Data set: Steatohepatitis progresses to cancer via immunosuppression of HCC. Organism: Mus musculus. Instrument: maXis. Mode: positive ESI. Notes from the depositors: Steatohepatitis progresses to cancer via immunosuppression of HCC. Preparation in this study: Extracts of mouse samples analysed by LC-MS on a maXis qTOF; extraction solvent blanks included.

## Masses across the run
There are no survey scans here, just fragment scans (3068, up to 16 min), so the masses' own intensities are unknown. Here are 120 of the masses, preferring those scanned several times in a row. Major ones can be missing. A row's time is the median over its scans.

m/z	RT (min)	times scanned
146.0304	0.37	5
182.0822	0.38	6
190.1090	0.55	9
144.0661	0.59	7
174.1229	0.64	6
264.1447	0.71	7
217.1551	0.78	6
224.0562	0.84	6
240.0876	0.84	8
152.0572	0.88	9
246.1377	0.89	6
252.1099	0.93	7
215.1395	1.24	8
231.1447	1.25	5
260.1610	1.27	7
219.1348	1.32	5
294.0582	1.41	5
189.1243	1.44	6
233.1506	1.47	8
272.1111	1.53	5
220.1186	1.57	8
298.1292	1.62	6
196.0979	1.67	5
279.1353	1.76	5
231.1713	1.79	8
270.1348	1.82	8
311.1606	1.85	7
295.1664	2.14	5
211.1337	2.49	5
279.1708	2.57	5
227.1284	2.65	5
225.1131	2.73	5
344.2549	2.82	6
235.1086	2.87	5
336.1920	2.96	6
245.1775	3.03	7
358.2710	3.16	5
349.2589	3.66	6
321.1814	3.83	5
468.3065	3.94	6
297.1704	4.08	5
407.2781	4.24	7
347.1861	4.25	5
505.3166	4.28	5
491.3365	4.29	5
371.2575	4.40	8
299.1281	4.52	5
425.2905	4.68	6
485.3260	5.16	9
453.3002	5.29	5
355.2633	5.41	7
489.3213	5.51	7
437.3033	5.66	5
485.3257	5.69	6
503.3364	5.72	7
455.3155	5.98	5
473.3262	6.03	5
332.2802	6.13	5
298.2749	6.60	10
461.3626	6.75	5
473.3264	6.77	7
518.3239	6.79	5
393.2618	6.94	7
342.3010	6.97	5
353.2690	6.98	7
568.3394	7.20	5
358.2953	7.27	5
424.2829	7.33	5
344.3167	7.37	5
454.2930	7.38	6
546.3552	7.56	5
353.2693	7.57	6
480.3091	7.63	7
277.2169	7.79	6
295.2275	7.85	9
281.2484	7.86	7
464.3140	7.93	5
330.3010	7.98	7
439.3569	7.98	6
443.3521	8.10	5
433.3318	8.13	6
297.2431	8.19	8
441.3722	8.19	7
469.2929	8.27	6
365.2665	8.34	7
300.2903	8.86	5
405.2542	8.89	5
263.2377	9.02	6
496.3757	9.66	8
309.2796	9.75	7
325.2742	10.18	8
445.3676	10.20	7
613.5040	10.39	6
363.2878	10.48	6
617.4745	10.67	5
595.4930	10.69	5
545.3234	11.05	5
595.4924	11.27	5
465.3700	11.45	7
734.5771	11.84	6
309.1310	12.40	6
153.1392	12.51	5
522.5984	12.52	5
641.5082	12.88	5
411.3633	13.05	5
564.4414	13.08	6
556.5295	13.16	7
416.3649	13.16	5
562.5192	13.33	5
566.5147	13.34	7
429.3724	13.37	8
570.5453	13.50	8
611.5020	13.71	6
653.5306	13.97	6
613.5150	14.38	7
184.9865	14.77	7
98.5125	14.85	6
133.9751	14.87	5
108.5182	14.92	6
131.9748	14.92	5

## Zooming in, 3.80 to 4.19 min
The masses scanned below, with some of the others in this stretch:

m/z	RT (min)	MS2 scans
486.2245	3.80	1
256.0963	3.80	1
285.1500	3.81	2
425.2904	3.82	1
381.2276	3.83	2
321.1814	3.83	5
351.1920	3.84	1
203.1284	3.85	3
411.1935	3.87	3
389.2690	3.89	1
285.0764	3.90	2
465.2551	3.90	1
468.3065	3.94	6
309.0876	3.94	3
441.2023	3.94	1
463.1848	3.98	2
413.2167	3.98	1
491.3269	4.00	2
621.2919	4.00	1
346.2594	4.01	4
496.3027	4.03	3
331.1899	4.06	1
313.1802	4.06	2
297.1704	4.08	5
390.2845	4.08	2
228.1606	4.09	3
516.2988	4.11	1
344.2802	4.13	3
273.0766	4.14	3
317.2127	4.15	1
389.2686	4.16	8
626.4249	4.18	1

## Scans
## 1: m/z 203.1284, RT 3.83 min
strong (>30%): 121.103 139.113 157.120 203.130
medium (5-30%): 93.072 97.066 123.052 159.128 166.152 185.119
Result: Likely formula C10H18O4 ([M+H]+, ion C10H19O4+).

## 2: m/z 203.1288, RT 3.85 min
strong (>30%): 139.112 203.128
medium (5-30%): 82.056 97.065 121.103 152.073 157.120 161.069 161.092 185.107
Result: Likely formula C10H18O4 ([M+H]+, ion C10H19O4+).

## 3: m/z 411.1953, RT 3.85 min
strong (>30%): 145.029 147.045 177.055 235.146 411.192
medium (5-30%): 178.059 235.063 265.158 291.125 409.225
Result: Tentatively COc1cc(C=CC(=O)NCCCCNC(=O)C=Cc2ccc(O)cc2)ccc1O (C23H26N2O5, [M+H]+).
Possible structures for C23H26N2O5 [M+H]+ (probability): COc1cc(C=CC(=O)NCCCCNC(=O)C=Cc2ccc(O)cc2)ccc1O, p=0.70 | Coumaroyl feruloylputrescine, COc1cc(C=CC(=O)N(CCCCN)C(=O)C=Cc2ccc(O)cc2)ccc1O, p=0.04 | none of these, p=0.26
Fragment ions: 145.029 = C9H5O2+ | 147.045 = C9H7O2+ | 177.055 = C10H9O3+ | 235.146 = C13H19N2O2+ loss of C10H8O3 | 265.158 = C19H21O+ loss of C4H6N2O4 | 291.125 = C16H19O5+ loss of C7H8N2 | 411.192 = precursor

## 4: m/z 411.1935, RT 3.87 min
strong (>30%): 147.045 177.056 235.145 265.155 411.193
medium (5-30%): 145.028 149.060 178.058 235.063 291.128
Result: [M+H]+ of C23H26N2O5, probably COc1cc(C=CC(=O)NCCCCNC(=O)C=Cc2ccc(O)cc2)ccc1O.
Possible structures for C23H26N2O5 [M+H]+ (probability): COc1cc(C=CC(=O)NCCCCNC(=O)C=Cc2ccc(O)cc2)ccc1O, p=0.70 | Coumaroyl feruloylputrescine, COc1cc(C=CC(=O)N(CCCCN)C(=O)C=Cc2ccc(O)cc2)ccc1O, p=0.04 | none of these, p=0.26
Fragment ions: 145.028 = C9H5O2+ | 147.045 = C9H7O2+ coumaroyl acylium | 149.060 = C9H9O2+ | 177.056 = C10H9O3+ feruloyl acylium | 235.145 = C13H19N2O2+ loss of C10H8O3 | 265.155 = C14H21N2O3+ loss of C9H6O2 | 411.193 = precursor

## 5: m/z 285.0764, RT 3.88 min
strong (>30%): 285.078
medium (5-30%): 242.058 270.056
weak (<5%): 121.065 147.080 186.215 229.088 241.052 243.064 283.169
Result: Ion formula C16H13O5+; adduct and structure open.

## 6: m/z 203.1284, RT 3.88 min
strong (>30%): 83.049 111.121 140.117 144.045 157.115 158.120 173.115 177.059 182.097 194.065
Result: Unknown.

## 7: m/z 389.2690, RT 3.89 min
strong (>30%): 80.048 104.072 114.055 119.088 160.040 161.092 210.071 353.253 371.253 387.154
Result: Ion formula C24H37O4+; adduct and structure open. A better scan would help confirm this. Some main peaks are unassigned, so the spectrum may be mixed.

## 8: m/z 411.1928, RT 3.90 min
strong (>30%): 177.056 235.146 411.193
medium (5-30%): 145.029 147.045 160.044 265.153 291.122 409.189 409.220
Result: Tentatively COc1cc(C=CC(=O)NCCCCNC(=O)C=Cc2ccc(O)cc2)ccc1O (C23H26N2O5, [M+H]+). A better scan would help confirm this.
Possible structures for C23H26N2O5 [M+H]+ (probability): COc1cc(C=CC(=O)NCCCCNC(=O)C=Cc2ccc(O)cc2)ccc1O, p=0.67 | Coumaroyl feruloylputrescine, COc1cc(C=CC(=O)N(CCCCN)C(=O)C=Cc2ccc(O)cc2)ccc1O, p=0.07 | none of these, p=0.26
Fragment ions: 145.029 = C9H5O2+ | 147.045 = C9H7O2+ | 177.056 = C10H9O3+ | 235.146 = C13H19N2O2+ loss of C10H8O3 | 265.153 = C14H21N2O3+ loss of C9H6O2 | 291.122 = C16H19O5+ loss of C7H8N2 | 411.193 = precursor

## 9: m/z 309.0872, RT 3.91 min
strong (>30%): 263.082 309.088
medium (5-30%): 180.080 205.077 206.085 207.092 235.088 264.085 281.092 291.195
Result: [M+H]+ of C17H12N2O4, probably Flazin, O=C(O)c1cc2c([nH]c3ccccc32)c(-c2ccc(CO)o2)n1.
Possible structures for C17H12N2O4 [M+H]+ (probability): Flazin, O=C(O)c1cc2c([nH]c3ccccc32)c(-c2ccc(CO)o2)n1, p=0.78 | none of these, p=0.22
Fragment ions: 180.080 = C13H10N+ loss of C4H3NO4 | 205.077 = C14H9N2+ loss of C3H4O4 | 207.092 = C14H11N2+ loss of C3H2O4 | 235.088 = C15H11N2O+ loss of C2H2O3 | 263.082 = C16H11N2O2+ loss of CH2O2 | 281.092 = C16H13N2O3+ loss of CO | 309.088 = precursor

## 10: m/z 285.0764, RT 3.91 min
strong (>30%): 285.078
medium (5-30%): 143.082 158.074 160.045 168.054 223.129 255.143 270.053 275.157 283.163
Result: Best ion formula, uncertain: C16H13O5+.

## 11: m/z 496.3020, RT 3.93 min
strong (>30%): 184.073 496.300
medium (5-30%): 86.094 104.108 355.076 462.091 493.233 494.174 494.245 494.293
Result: Tentatively the lipid PC 15:0 (C23H46NO8P, [M+H]+).
Fragment ions: 104.108 = C5H14NO+ | 184.073 = C5H15NO4P+ | 496.300 = precursor

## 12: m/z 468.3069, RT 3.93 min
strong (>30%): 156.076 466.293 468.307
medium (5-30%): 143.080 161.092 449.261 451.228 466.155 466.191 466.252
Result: Best ion formula, uncertain: C24H42N3O6+. A better scan would help confirm this.

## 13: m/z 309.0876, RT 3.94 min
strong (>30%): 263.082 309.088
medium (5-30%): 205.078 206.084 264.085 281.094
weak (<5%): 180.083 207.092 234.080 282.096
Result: [M+H]+ of C17H12N2O4, probably Flazin, O=C(O)c1cc2c([nH]c3ccccc32)c(-c2ccc(CO)o2)n1.
Possible structures for C17H12N2O4 [M+H]+ (probability): Flazin, O=C(O)c1cc2c([nH]c3ccccc32)c(-c2ccc(CO)o2)n1, p=0.80 | none of these, p=0.20
Fragment ions: 180.083 = C13H10N+ loss of C4H3NO4 | 205.078 = C14H9N2+ loss of C3H4O4 | 207.092 = C14H11N2+ loss of C3H2O4 | 263.082 = C16H11N2O2+ loss of CH2O2 | 281.094 = C16H13N2O3+ loss of CO | 309.088 = precursor

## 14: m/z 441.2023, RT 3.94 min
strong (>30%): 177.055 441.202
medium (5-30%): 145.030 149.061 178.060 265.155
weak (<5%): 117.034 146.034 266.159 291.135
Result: Level 2: Diferuloyl putrescine | C24H28N2O6 | [M+H]+ | C(=Cc1ccc(O)c(OC)c1)C(=O)NCCCCNC(=O)C=Cc1ccc(O)c(OC)c1.
Fragment ions: 117.034 = C8H5O+ | 145.030 = C9H5O2+ | 149.061 = C9H9O2+ | 177.055 = C10H9O3+ feruloyl acylium | 265.155 = C14H21N2O3+ loss of C10H8O3 | 291.135 = C15H19N2O4+ loss of C9H10O2 | 441.202 = precursor

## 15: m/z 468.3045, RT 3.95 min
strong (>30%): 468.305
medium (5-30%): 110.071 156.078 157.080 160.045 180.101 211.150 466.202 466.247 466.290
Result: Best ion formula, uncertain: C24H42N3O6+. A better scan would help confirm this.

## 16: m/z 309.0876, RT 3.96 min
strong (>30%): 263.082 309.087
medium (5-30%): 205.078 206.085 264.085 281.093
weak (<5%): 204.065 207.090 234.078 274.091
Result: [M+H]+ of C17H12N2O4, probably Flazin, O=C(O)c1cc2c([nH]c3ccccc32)c(-c2ccc(CO)o2)n1.
Possible structures for C17H12N2O4 [M+H]+ (probability): Flazin, O=C(O)c1cc2c([nH]c3ccccc32)c(-c2ccc(CO)o2)n1, p=0.79 | none of these, p=0.21
Fragment ions: 204.065 = C11H10NO3+ loss of C6H3NO | 205.078 = C14H9N2+ loss of C3H4O4 | 263.082 = C16H11N2O2+ loss of CH2O2 | 281.093 = C16H13N2O3+ loss of CO | 309.087 = precursor

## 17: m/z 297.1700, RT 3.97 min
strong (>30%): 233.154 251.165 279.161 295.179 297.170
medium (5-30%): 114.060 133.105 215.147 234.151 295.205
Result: Neutral losses: H2O to 279.161, CH2O2 to 251.165, CH2O2 + H2O to 233.154.

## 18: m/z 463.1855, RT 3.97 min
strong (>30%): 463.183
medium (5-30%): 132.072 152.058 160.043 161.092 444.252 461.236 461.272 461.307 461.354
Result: Comes out with scan 14, and the two masses fit one molecule, C24H28N2O6, as [M+H]+ there and [M+Na]+ here. So this ion is probably C24H28N2NaO6+.

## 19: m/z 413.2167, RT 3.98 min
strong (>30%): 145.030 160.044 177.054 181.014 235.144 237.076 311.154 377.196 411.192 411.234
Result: Best ion formula, uncertain: C21H33O8+. The call may need more than this one scan. Some main peaks are unassigned, so the spectrum may be mixed.

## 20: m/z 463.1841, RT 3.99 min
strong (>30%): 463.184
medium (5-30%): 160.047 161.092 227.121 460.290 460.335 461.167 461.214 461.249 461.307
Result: Comes out with scan 14, and together they fit one molecule, C24H28N2O6, as [M+H]+ there and [M+Na]+ here. The ion is then C24H28N2NaO6+.

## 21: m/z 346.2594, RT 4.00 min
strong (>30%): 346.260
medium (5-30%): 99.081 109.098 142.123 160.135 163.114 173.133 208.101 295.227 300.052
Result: Best ion formula, uncertain: C18H36NO5+.

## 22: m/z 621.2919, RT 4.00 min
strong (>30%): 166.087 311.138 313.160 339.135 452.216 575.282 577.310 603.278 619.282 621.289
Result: Likely formula C33H40N4O8 ([M+H]+, ion C33H41N4O8+). A better scan would help confirm this.
Fragment ions: 166.087 = C9H12NO2+ | 339.135 = C19H19N2O4+ | 603.278 = C33H39N4O7+ loss of H2O | 621.289 = precursor

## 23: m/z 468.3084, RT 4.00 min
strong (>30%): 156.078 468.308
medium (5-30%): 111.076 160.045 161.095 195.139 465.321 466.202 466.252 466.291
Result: Best ion formula, uncertain: C24H42N3O6+. A better scan would help confirm this.

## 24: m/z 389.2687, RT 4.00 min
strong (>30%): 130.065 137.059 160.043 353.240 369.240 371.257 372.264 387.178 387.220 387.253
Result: Best ion formula, uncertain: C24H37O4+. Some main peaks are unassigned, so the spectrum may be mixed.

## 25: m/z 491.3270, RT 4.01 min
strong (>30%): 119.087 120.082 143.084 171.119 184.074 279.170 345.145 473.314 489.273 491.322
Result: Neutral losses: H2O to 473.314. Low-mass fragments fit 120.082 C8H10N+, 119.087 C9H11+. Commonly read as 120.082 (phenylalanine immonium), though other structures fit.

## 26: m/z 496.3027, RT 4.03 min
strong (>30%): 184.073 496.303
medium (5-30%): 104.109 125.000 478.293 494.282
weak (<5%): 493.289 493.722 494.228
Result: Tentatively the lipid PC 15:0 (C23H46NO8P, [M+H]+).
Fragment ions: 125.000 = C2H6O4P+ | 184.073 = C5H15NO4P+ | 478.293 = C23H45NO7P+ loss of H2O | 496.303 = precursor

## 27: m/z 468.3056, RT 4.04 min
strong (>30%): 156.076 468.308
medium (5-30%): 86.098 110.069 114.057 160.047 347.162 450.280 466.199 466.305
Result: Best ion formula, uncertain: C24H42N3O6+. A better scan would help confirm this.

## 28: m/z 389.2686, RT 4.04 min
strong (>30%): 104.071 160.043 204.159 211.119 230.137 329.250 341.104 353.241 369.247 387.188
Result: Best ion formula, uncertain: C24H37O4+. A better scan would help confirm this. Some main peaks are unassigned, so the spectrum may be mixed.

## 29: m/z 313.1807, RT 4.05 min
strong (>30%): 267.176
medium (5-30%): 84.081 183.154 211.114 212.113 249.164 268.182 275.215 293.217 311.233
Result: Neutral losses: CH2O2 to 267.176, CH2O2 + H2O to 249.164. Low-mass fragments fit 84.081 C5H10N+.

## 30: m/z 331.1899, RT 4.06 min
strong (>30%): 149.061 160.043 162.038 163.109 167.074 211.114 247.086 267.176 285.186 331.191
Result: Likely formula C20H26O4 ([M+H]+, ion C20H27O4+).

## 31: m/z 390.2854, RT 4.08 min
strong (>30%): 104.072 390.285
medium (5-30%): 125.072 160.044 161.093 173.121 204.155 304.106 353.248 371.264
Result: Low-mass fragments fit 104.072 C4H10NO2+.

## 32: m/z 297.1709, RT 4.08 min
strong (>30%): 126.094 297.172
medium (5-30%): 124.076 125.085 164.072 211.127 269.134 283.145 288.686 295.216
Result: Ion formula C16H25O5+; adduct and structure open. A better scan would help confirm this. Some main peaks are unassigned, so the spectrum may be mixed.

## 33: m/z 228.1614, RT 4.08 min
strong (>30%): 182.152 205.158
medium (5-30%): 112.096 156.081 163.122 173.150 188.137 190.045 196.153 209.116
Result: Best ion formula, uncertain: C12H22NO3+. A better scan would help confirm this. Some main peaks are unassigned, so the spectrum may be mixed.

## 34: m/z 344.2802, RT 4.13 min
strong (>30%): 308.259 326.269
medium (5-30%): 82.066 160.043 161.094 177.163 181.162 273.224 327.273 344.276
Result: Ion formula C19H38NO4+; adduct and structure open.
Fragment ions: 82.066 = C5H8N+ | 177.163 = C13H21+ | 273.224 = C19H29O+ | 308.259 = C19H34NO2+ loss of 2 H2O | 326.269 = C19H36NO3+ loss of H2O | 344.276 = precursor

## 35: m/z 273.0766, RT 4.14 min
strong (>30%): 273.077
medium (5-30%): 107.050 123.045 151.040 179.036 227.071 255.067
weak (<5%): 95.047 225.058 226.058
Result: Likely formula C15H12O5 ([M+H]+, ion C15H13O5+).
Possible structures for C15H12O5 [M+H]+ (probability): BIDD:ER0071, O=C1c2c(O)cc(O)cc2OCC1c1ccc(O)cc1, p=0.52 | 6-Hydroxydihydrodaidzein, O=C1c2cc(O)c(O)cc2OCC1c1ccc(O)cc1, p=0.18 | 8-Hydroxydihydrodaidzein, O=C1c2ccc(O)c(O)c2OCC1c1ccc(O)cc1, p=0.05 | 7,8-dihydroxy-3-(4-hydroxyphenyl)-3,4-dihydrochromen-2-one, O=C1Oc2c(ccc(O)c2O)CC1c1ccc(O)cc1, p=0.04 | none of these, p=0.21
Fragment ions: 107.050 = C7H7O+ loss of C8H6O4 | 123.045 = C7H7O2+ loss of C8H6O3 | 151.040 = C8H7O3+ loss of C7H6O2 | 179.036 = C9H7O4+ loss of C6H6O | 227.071 = C14H11O3+ loss of CH2O2 | 255.067 = C15H11O4+ loss of H2O | 273.077 = precursor

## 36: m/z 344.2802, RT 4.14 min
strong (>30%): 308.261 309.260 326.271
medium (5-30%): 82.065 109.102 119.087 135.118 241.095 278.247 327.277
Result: Ion formula C19H38NO4+; adduct and structure open.
Fragment ions: 82.065 = C5H8N+ | 109.102 = C8H13+ | 119.087 = C9H11+ | 135.118 = C10H15+ | 278.247 = C18H32NO+ | 308.261 = C19H34NO2+ loss of 2 H2O | 326.271 = C19H36NO3+ loss of H2O

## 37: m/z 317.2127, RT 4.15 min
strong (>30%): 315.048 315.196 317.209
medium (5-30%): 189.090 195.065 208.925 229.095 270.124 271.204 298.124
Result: Unassigned.

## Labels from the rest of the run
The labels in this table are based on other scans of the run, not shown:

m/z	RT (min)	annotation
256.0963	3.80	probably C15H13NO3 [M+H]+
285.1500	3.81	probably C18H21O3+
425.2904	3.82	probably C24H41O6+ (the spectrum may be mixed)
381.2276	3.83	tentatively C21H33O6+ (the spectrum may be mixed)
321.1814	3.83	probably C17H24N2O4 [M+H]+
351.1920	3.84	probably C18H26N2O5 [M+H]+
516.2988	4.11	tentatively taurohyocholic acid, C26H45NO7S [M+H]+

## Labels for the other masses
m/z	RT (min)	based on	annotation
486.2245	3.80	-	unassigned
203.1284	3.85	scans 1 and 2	probably C10H18O4 [M+H]+
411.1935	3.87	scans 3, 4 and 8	likely COc1cc(C=CC(=O)NCCCCNC(=O)C=Cc2ccc(O)cc2)ccc1O, C23H26N2O5 [M+H]+
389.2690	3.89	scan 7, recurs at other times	probably C24H37O4+ (the spectrum may be mixed) (perhaps background, or a peak's tail)
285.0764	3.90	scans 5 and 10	probably C16H13O5+
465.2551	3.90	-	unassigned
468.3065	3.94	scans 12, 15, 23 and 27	tentatively C24H42N3O6+
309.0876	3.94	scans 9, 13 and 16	likely Flazin, C17H12N2O4 [M+H]+
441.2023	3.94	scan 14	putatively Diferuloyl putrescine, C24H28N2O6 [M+H]+
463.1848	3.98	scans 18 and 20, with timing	probably [M+Na]+ of the molecule that gives 441.2023 (putatively Diferuloyl putrescine)
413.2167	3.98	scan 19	tentatively C21H33O8+ (the spectrum may be mixed)
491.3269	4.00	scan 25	unassigned
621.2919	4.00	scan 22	probably C33H40N4O8 [M+H]+
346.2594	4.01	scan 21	tentatively C18H36NO5+
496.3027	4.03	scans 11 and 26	tentatively PC 15:0, C23H46NO8P [M+H]+
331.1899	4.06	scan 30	probably C20H26O4 [M+H]+
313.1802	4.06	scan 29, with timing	probably [M+H-H2O]+ of the molecule that gives 331.1899 (C20H26O4)
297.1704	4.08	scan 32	probably C16H25O5+ (the spectrum may be mixed)
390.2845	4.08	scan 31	unassigned
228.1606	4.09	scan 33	tentatively C12H22NO3+ (the spectrum may be mixed)
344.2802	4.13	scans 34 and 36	C19H38NO4+
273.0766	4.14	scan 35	probably C15H12O5 [M+H]+
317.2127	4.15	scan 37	unassigned
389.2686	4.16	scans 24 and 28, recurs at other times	tentatively C24H37O4+ (the spectrum may be mixed) (perhaps background, or a peak's tail)
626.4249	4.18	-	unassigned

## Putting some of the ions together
- At 3.94 min, 2 masses probably come from one molecule, putatively Diferuloyl putrescine (C24H28N2O6): 441.2023 [M+H]+ and 463.1848 [M+Na]+.
- At 4.06 min, 2 masses probably come from one molecule, C20H26O4: 331.1899 [M+H]+ and 313.1802 [M+H-H2O]+.